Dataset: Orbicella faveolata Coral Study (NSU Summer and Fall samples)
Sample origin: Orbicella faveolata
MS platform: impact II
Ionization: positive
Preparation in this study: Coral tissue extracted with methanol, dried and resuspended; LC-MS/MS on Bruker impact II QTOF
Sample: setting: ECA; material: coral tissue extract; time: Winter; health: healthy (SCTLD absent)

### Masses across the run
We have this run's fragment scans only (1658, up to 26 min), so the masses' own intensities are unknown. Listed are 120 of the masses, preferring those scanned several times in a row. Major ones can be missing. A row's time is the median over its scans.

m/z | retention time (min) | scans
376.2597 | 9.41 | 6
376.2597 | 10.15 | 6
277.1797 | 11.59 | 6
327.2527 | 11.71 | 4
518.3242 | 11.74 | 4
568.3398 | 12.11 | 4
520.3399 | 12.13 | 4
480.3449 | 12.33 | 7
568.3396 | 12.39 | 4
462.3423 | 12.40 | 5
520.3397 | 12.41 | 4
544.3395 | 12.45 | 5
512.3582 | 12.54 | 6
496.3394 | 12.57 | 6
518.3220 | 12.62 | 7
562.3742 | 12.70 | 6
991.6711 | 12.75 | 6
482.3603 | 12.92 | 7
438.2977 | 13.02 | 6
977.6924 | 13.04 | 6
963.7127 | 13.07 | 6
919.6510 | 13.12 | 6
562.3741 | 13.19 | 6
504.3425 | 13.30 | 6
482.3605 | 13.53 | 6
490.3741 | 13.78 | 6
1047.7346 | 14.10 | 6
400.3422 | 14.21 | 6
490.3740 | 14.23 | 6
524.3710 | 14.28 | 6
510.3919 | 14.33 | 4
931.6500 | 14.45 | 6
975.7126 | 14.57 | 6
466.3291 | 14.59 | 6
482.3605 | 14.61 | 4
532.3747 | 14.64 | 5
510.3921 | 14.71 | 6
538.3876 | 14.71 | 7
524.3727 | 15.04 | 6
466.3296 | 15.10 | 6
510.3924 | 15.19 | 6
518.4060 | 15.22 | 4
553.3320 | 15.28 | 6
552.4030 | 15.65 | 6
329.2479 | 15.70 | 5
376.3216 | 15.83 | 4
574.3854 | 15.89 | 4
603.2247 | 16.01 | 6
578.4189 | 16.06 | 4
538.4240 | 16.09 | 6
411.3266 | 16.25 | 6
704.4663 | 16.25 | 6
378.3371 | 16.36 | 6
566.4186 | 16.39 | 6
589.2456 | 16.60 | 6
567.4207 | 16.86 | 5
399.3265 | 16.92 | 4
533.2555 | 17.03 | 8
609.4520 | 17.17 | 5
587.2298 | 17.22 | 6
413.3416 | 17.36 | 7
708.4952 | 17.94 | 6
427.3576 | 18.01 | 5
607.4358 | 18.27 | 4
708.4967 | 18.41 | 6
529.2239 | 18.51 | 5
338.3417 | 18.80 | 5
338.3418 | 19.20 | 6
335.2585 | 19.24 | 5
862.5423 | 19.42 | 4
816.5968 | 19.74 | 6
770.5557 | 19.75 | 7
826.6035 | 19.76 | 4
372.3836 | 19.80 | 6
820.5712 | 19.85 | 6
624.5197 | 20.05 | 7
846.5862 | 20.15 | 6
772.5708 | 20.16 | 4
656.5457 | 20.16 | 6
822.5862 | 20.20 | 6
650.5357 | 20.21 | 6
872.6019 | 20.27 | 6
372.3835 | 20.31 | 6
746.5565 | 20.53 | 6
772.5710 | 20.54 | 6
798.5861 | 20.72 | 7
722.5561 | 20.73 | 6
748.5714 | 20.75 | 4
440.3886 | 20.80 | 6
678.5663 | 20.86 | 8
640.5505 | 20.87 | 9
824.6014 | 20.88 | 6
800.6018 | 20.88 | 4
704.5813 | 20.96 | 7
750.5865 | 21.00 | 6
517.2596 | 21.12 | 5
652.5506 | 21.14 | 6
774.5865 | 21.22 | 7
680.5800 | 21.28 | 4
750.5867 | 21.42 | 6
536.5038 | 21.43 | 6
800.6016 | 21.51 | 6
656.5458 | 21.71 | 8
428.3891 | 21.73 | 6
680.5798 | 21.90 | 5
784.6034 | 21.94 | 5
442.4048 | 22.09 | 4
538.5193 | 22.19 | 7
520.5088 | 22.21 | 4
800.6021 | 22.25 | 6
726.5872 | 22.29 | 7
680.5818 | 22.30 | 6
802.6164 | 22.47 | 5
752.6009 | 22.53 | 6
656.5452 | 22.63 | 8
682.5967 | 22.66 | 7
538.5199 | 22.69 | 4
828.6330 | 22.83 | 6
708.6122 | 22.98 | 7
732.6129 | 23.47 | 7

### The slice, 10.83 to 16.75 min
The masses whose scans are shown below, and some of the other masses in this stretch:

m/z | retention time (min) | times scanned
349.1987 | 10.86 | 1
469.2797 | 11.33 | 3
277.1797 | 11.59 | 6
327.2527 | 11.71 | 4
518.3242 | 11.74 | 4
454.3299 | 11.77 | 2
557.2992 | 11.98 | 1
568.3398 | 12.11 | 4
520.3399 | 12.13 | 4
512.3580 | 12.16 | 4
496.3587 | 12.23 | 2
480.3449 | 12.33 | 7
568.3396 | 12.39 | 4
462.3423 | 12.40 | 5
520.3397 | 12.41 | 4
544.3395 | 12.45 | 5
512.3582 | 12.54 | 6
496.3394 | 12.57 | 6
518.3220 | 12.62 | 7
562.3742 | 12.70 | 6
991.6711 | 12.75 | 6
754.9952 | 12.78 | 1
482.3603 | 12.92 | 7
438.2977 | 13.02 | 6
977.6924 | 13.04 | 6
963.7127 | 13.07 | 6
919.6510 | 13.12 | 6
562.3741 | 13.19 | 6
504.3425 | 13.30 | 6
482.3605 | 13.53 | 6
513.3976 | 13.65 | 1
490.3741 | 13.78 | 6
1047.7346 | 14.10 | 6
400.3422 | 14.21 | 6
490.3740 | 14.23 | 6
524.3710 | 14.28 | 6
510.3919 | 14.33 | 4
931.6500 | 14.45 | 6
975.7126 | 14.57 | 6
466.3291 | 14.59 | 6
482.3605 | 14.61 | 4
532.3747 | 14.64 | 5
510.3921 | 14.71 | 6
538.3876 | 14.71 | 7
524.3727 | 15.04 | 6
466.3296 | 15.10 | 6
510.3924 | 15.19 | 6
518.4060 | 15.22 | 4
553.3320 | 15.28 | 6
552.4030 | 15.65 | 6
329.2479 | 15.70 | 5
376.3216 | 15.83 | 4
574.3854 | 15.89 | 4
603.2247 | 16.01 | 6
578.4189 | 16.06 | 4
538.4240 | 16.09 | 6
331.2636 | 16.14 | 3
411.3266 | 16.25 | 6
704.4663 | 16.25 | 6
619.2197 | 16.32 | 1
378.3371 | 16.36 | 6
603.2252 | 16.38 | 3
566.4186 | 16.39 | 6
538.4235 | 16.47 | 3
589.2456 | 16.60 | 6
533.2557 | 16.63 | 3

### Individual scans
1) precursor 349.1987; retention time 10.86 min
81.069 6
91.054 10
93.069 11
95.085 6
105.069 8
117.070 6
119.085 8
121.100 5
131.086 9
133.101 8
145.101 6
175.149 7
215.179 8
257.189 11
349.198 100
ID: Best ion formula, uncertain: C18H30NaO5+. The call may need more than this one scan. Confidence 0.75.

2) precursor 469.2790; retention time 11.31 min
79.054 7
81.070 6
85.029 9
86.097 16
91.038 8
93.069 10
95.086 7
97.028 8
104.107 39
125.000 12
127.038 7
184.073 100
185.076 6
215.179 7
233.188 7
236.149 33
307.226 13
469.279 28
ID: Losses from the precursor: C6H10O5 to 307.226. Low-mass fragments fit 104.107 C5H14NO+, 93.069 C7H9+, 91.038 C3H7O3+, 86.097 C5H12N+, 85.029 C4H5O2+. Possible markers: 104.107 (choline).

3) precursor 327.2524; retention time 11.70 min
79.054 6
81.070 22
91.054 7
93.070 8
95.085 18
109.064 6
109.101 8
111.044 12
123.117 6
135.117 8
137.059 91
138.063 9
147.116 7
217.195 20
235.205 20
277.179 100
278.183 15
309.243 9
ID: Fragment formulas: 235.205 C16H27O+, 217.195 C16H25+, 137.059 C8H9O2+, 111.044 C6H7O2+, 95.085 C7H11+, 81.070 C6H9+. The ion is C19H35O4+. Confidence 0.99.

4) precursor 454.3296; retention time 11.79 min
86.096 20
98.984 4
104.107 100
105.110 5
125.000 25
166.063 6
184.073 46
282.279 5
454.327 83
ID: Peaks explained: 125.000 C2H6O4P+, 104.107 C5H14NO+. Likely the lipid LPC O-14:0 (C22H48NO6P, [M+H]+). Confidence 0.79.

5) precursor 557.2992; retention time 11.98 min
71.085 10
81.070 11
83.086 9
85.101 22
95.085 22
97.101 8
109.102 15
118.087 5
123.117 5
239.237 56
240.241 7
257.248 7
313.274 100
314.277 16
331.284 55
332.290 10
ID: Assigned ions: 331.284 C19H39O4+, 313.274 C19H37O3+, 239.237 C16H31O+, 109.102 C8H13+, 95.085 C7H11+, 85.101 C6H13+. A weak lead: SQMG 16:0, C25H48O11S, [M+H]+. Confidence 0.64.

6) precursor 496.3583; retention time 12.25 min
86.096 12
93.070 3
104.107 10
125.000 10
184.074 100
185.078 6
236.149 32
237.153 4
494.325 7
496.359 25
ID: Low-mass fragments fit 104.107 C5H14NO+, 86.096 C5H12N+.

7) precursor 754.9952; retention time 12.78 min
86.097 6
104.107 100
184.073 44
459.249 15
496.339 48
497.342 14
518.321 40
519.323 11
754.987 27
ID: Low-mass fragments fit 104.107 C5H14NO+, 86.097 C5H12N+. Possible markers: 104.107 (choline).

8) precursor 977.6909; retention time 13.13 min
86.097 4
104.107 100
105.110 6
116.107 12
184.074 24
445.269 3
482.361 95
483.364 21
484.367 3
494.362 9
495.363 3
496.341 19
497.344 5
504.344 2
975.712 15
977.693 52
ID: Low-mass fragments fit 116.107 C6H14NO+, 104.107 C5H14NO+. Possible markers: 104.107 (choline).

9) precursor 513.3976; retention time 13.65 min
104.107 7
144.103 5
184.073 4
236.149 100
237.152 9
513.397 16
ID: Low-mass fragments fit 144.103 C7H14NO2+, 104.107 C5H14NO+.

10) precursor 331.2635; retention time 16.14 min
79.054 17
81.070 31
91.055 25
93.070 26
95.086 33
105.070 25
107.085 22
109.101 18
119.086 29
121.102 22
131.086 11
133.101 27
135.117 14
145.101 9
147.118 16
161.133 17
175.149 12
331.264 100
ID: Assigned product ions: 119.086 C9H11+, 95.086 C7H11+, 81.070 C6H9+. A weak lead: FA 22:4;O, C22H36O3, [M+H-H2O]+. Confidence 0.83.

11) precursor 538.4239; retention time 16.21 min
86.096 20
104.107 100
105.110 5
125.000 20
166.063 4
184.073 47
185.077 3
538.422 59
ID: Fragment formulas: 125.000 C2H6O4P+, 104.107 C5H14NO+, 86.096 C5H12N+. Ion C28H61NO6P+, likely [M+H]+ of C28H60NO6P; structure open. Confidence 0.87.

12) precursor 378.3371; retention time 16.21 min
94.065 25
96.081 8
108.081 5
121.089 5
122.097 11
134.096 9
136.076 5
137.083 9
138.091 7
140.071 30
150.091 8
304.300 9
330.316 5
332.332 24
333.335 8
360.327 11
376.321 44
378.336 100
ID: Losses from the precursor: H2O to 360.327, CH2O2 to 332.332. Assigned product ions: 332.332 C23H42N+, 140.071 C7H10NO2+, 94.065 C6H8N+. Ion C24H44NO2+, likely [M+H]+ of C24H43NO2; structure open. Confidence 0.87.

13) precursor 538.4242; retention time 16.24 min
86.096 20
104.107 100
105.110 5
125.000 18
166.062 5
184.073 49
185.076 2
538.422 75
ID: Fragments: 125.000 C2H6O4P+, 104.107 C5H14NO+, 86.096 C5H12N+. Ion C28H61NO6P+, likely [M+H]+ of C28H60NO6P; structure open. Confidence 0.87.

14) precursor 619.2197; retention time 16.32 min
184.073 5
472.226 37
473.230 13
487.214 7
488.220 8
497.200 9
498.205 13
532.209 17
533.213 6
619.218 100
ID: Best ion formula, uncertain: C35H31N4O7+. Confidence 0.51.

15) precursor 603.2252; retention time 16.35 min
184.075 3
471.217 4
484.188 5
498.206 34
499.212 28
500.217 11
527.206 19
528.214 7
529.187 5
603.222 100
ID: Assigned product ions: 529.187 C32H25N4O4+, 527.206 C33H27N4O3+, 498.206 C34H28NO3+. Best ion formula, uncertain: C35H31N4O6+. Confidence 0.57.
Possible structures for C35H30N4O6 [M+H]+ (probability):
- C=CC1=C(C)C2=NC1=CC1=C(C)C3=C(O)C(O)(C(=O)OC)C(=C4N=C(C=c5[nH]c(c(C=C)c5C)=C2)C(C)=C4C=CC(=O)O)C3=N1, p=46%
- something else, p=54%

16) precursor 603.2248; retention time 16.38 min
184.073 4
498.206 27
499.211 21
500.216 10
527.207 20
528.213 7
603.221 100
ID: Fragment formulas: 527.207 C33H27N4O3+, 498.206 C34H28NO3+. Best ion formula, uncertain: C35H31N4O6+. Confidence 0.57.
Possible structures for C35H30N4O6 [M+H]+ (probability):
- C=CC1=C(C)C2=NC1=CC1=C(C)C3=C(O)C(O)(C(=O)OC)C(=C4N=C(C=c5[nH]c(c(C=C)c5C)=C2)C(C)=C4C=CC(=O)O)C3=N1, p=46%
- something else, p=54%

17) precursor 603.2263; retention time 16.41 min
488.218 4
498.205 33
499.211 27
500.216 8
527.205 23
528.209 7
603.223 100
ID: Best ion formula, uncertain: C35H31N4O6+.

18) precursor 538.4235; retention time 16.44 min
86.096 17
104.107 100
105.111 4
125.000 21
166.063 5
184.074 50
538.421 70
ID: Fragments: 125.000 C2H6O4P+, 104.107 C5H14NO+, 86.096 C5H12N+. Ion C28H61NO6P+, likely [M+H]+ of C28H60NO6P; structure open. Confidence 0.87.

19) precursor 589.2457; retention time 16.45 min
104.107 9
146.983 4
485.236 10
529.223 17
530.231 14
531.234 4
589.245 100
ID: Losses from the precursor: C2H4O2 to 529.223. Low-mass fragments fit 104.107 C5H14NO+. Possible markers: 104.107 (choline).

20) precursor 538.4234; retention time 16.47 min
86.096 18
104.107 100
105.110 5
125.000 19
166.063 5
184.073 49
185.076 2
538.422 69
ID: Assigned product ions: 166.063 C5H13NO3P+, 125.000 C2H6O4P+, 104.107 C5H14NO+, 86.096 C5H12N+. Ion C28H61NO6P+, likely [M+H]+ of C28H60NO6P; structure open. Confidence 0.87. Class: Glycerophospholipids.

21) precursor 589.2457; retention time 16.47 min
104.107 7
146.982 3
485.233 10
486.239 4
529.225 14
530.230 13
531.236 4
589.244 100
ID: Losses from the precursor: C2H4O2 to 529.225. Low-mass fragments fit 104.107 C5H14NO+. Possible markers: 104.107 (choline).

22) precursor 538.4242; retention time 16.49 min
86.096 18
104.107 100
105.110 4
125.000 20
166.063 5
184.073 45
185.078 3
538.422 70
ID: Peaks explained: 166.063 C5H13NO3P+, 125.000 C2H6O4P+, 104.107 C5H14NO+, 86.096 C5H12N+. Ion C28H61NO6P+, likely [M+H]+ of C28H60NO6P; structure open. Confidence 0.87. Class: Glycerophospholipids.

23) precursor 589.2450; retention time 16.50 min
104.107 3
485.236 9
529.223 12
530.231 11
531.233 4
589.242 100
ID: Losses from the precursor: C2H4O2 to 529.223. Low-mass fragments fit 104.107 C5H14NO+. Possible markers: 104.107 (choline).

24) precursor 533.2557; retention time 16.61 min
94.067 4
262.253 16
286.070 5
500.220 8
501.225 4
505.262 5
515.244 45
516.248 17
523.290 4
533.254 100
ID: Losses from the precursor: H2O to 515.244, CO to 505.262. Ion C33H33N4O3+, likely [M+H]+ of C33H32N4O3; structure open. This scan alone may not settle the call. Confidence 0.75.

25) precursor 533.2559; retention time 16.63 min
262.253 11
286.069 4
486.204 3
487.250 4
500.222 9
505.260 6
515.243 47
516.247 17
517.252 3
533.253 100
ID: Losses from the precursor: CO to 505.260. Ion C33H33N4O3+, likely [M+H]+ of C33H32N4O3; structure open. Confidence 0.75. Class: Tetrapyrroles and derivatives. This scan alone may not settle the call.

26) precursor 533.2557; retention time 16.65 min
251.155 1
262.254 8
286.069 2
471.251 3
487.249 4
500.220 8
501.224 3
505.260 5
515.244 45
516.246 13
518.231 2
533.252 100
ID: Losses from the precursor: H2O to 515.244, CO to 505.260. Ion C33H33N4O3+, likely [M+H]+ of C33H32N4O3; structure open. Confidence 0.74. Class: Tetrapyrroles and derivatives. This scan alone may not settle the call.

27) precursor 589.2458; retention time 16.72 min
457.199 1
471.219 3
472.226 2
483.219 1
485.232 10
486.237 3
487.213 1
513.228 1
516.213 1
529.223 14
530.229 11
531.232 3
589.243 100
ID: Losses from the precursor: C2H4O2 to 529.223. Assigned product ions: 529.223 C33H29N4O3+, 513.228 C33H29N4O2+, 487.213 C31H27N4O2+. Best ion formula, uncertain: C35H33N4O5+.

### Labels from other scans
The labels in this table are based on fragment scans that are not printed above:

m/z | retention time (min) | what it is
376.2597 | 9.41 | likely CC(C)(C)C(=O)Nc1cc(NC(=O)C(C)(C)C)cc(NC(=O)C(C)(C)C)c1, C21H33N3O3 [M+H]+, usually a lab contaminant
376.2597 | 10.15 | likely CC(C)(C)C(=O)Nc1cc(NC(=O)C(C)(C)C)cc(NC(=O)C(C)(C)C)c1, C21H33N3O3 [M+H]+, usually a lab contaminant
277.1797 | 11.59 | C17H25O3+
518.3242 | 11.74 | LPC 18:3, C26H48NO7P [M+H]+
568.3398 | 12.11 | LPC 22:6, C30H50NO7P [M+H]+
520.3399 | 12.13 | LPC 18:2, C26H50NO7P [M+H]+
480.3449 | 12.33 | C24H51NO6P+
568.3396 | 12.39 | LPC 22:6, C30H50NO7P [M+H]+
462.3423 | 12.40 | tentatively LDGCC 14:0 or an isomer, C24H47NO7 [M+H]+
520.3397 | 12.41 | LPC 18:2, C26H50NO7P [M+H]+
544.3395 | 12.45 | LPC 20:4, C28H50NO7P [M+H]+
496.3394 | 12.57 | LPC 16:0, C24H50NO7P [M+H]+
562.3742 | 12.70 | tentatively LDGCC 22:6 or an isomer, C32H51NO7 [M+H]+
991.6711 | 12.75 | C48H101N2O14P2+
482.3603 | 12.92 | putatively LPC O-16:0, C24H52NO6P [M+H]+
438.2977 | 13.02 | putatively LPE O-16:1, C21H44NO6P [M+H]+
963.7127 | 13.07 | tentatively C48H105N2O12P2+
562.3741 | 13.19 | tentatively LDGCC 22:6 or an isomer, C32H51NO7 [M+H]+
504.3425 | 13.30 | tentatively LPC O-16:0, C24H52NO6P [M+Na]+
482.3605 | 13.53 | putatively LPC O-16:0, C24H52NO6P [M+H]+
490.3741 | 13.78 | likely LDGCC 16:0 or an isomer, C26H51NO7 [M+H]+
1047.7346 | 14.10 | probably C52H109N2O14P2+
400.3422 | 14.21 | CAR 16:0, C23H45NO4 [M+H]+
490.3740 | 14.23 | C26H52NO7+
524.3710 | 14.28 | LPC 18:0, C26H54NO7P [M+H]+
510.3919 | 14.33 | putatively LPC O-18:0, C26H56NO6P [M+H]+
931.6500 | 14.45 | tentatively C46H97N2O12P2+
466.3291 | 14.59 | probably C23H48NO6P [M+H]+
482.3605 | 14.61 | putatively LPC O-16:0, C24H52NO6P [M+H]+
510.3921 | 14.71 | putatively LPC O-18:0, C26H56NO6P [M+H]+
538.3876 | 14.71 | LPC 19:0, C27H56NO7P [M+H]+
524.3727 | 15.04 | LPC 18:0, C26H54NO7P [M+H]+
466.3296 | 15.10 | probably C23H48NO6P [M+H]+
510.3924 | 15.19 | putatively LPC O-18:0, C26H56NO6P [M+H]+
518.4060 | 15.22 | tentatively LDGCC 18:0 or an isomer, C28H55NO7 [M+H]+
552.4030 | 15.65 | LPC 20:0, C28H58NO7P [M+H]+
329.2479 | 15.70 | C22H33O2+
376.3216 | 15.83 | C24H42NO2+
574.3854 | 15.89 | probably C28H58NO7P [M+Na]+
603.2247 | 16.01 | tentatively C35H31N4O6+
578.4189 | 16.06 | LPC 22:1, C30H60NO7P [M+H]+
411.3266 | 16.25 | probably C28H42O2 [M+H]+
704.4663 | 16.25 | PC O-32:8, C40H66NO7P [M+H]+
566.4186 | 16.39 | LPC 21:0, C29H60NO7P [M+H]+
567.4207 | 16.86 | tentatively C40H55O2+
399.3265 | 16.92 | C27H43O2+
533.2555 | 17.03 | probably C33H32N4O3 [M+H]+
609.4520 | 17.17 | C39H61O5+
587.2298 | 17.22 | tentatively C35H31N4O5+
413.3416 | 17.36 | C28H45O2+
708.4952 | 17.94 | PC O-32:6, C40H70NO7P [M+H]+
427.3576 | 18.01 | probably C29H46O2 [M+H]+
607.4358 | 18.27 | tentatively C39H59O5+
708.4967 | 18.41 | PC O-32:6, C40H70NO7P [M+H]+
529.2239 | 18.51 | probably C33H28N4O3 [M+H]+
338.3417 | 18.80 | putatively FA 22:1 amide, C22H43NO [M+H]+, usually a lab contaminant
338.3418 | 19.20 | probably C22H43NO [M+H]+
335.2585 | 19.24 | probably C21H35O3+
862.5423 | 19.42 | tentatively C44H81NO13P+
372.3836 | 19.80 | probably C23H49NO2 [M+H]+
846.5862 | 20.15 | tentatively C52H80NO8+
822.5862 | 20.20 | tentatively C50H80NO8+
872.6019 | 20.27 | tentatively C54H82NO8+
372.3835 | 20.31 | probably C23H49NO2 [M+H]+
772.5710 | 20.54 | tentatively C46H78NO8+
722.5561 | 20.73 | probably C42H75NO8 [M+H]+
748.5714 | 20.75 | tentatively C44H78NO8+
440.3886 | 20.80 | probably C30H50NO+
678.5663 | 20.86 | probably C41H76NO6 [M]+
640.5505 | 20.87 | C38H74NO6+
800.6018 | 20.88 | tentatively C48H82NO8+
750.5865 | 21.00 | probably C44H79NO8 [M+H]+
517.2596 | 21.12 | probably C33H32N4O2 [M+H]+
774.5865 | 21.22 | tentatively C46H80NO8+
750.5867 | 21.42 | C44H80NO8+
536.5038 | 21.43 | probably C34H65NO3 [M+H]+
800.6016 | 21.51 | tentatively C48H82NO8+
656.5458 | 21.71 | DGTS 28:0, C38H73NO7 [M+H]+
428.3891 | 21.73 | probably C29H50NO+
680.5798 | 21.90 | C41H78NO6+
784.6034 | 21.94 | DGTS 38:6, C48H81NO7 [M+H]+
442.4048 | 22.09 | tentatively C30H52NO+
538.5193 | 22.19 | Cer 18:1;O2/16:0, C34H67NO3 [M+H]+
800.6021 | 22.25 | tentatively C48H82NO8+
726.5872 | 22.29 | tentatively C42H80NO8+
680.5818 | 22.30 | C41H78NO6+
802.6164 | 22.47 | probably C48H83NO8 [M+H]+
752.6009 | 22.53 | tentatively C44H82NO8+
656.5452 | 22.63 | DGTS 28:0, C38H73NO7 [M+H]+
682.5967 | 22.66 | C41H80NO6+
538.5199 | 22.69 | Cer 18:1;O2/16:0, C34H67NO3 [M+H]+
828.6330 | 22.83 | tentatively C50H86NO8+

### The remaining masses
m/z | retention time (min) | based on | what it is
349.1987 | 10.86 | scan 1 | tentatively C18H30NaO5+
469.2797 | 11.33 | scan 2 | no label
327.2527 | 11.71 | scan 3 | C19H35O4+
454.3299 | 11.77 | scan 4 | likely LPC O-14:0, C22H48NO6P [M+H]+
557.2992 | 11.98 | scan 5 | tentatively SQMG 16:0, C25H48O11S [M+H]+
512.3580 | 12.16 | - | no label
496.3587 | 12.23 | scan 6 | no label
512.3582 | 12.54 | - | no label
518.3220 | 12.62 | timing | probably [M+Na]+ of the molecule that gives 496.3394 (LPC 16:0)
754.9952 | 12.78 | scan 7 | no label
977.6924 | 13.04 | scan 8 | no label
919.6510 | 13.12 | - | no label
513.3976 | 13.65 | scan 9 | no label
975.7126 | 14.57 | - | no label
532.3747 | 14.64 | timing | probably [M+Na]+ of the molecule that gives 510.3921 (putatively LPC O-18:0)
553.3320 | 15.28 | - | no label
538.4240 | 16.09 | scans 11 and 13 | probably C28H60NO6P [M+H]+
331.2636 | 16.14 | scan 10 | tentatively FA 22:4;O, C22H36O3 [M+H-H2O]+
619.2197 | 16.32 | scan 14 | tentatively C35H31N4O7+
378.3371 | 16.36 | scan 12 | probably C24H43NO2 [M+H]+
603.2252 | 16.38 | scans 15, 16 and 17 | tentatively C35H31N4O6+
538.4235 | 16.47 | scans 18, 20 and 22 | probably C28H60NO6P [M+H]+
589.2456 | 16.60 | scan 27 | tentatively C35H33N4O5+
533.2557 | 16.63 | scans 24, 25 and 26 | probably C33H32N4O3 [M+H]+
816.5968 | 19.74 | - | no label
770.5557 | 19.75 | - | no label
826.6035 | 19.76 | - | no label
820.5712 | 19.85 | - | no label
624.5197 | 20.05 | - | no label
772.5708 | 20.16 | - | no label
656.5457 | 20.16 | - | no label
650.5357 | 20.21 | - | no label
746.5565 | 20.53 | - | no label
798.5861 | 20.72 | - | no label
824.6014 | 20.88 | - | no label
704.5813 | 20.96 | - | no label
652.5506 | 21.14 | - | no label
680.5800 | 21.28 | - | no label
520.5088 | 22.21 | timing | probably [M+H-H2O]+ of the molecule that gives 538.5193 (Cer 18:1;O2/16:0)
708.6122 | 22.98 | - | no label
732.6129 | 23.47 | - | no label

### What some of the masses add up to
- At 12.57 min, 2 masses probably come from one molecule, LPC 16:0 (C24H50NO7P): 496.3394 [M+H]+ and 518.3220 [M+Na]+.
- At 14.71 min, 2 masses probably come from one molecule, putatively LPC O-18:0 (C26H56NO6P): 510.3921 [M+H]+ and 532.3747 [M+Na]+.
- At 22.19 min, 2 masses probably come from one molecule, Cer 18:1;O2/16:0 (C34H67NO3): 538.5193 [M+H]+ and 520.5088 [M+H-H2O]+.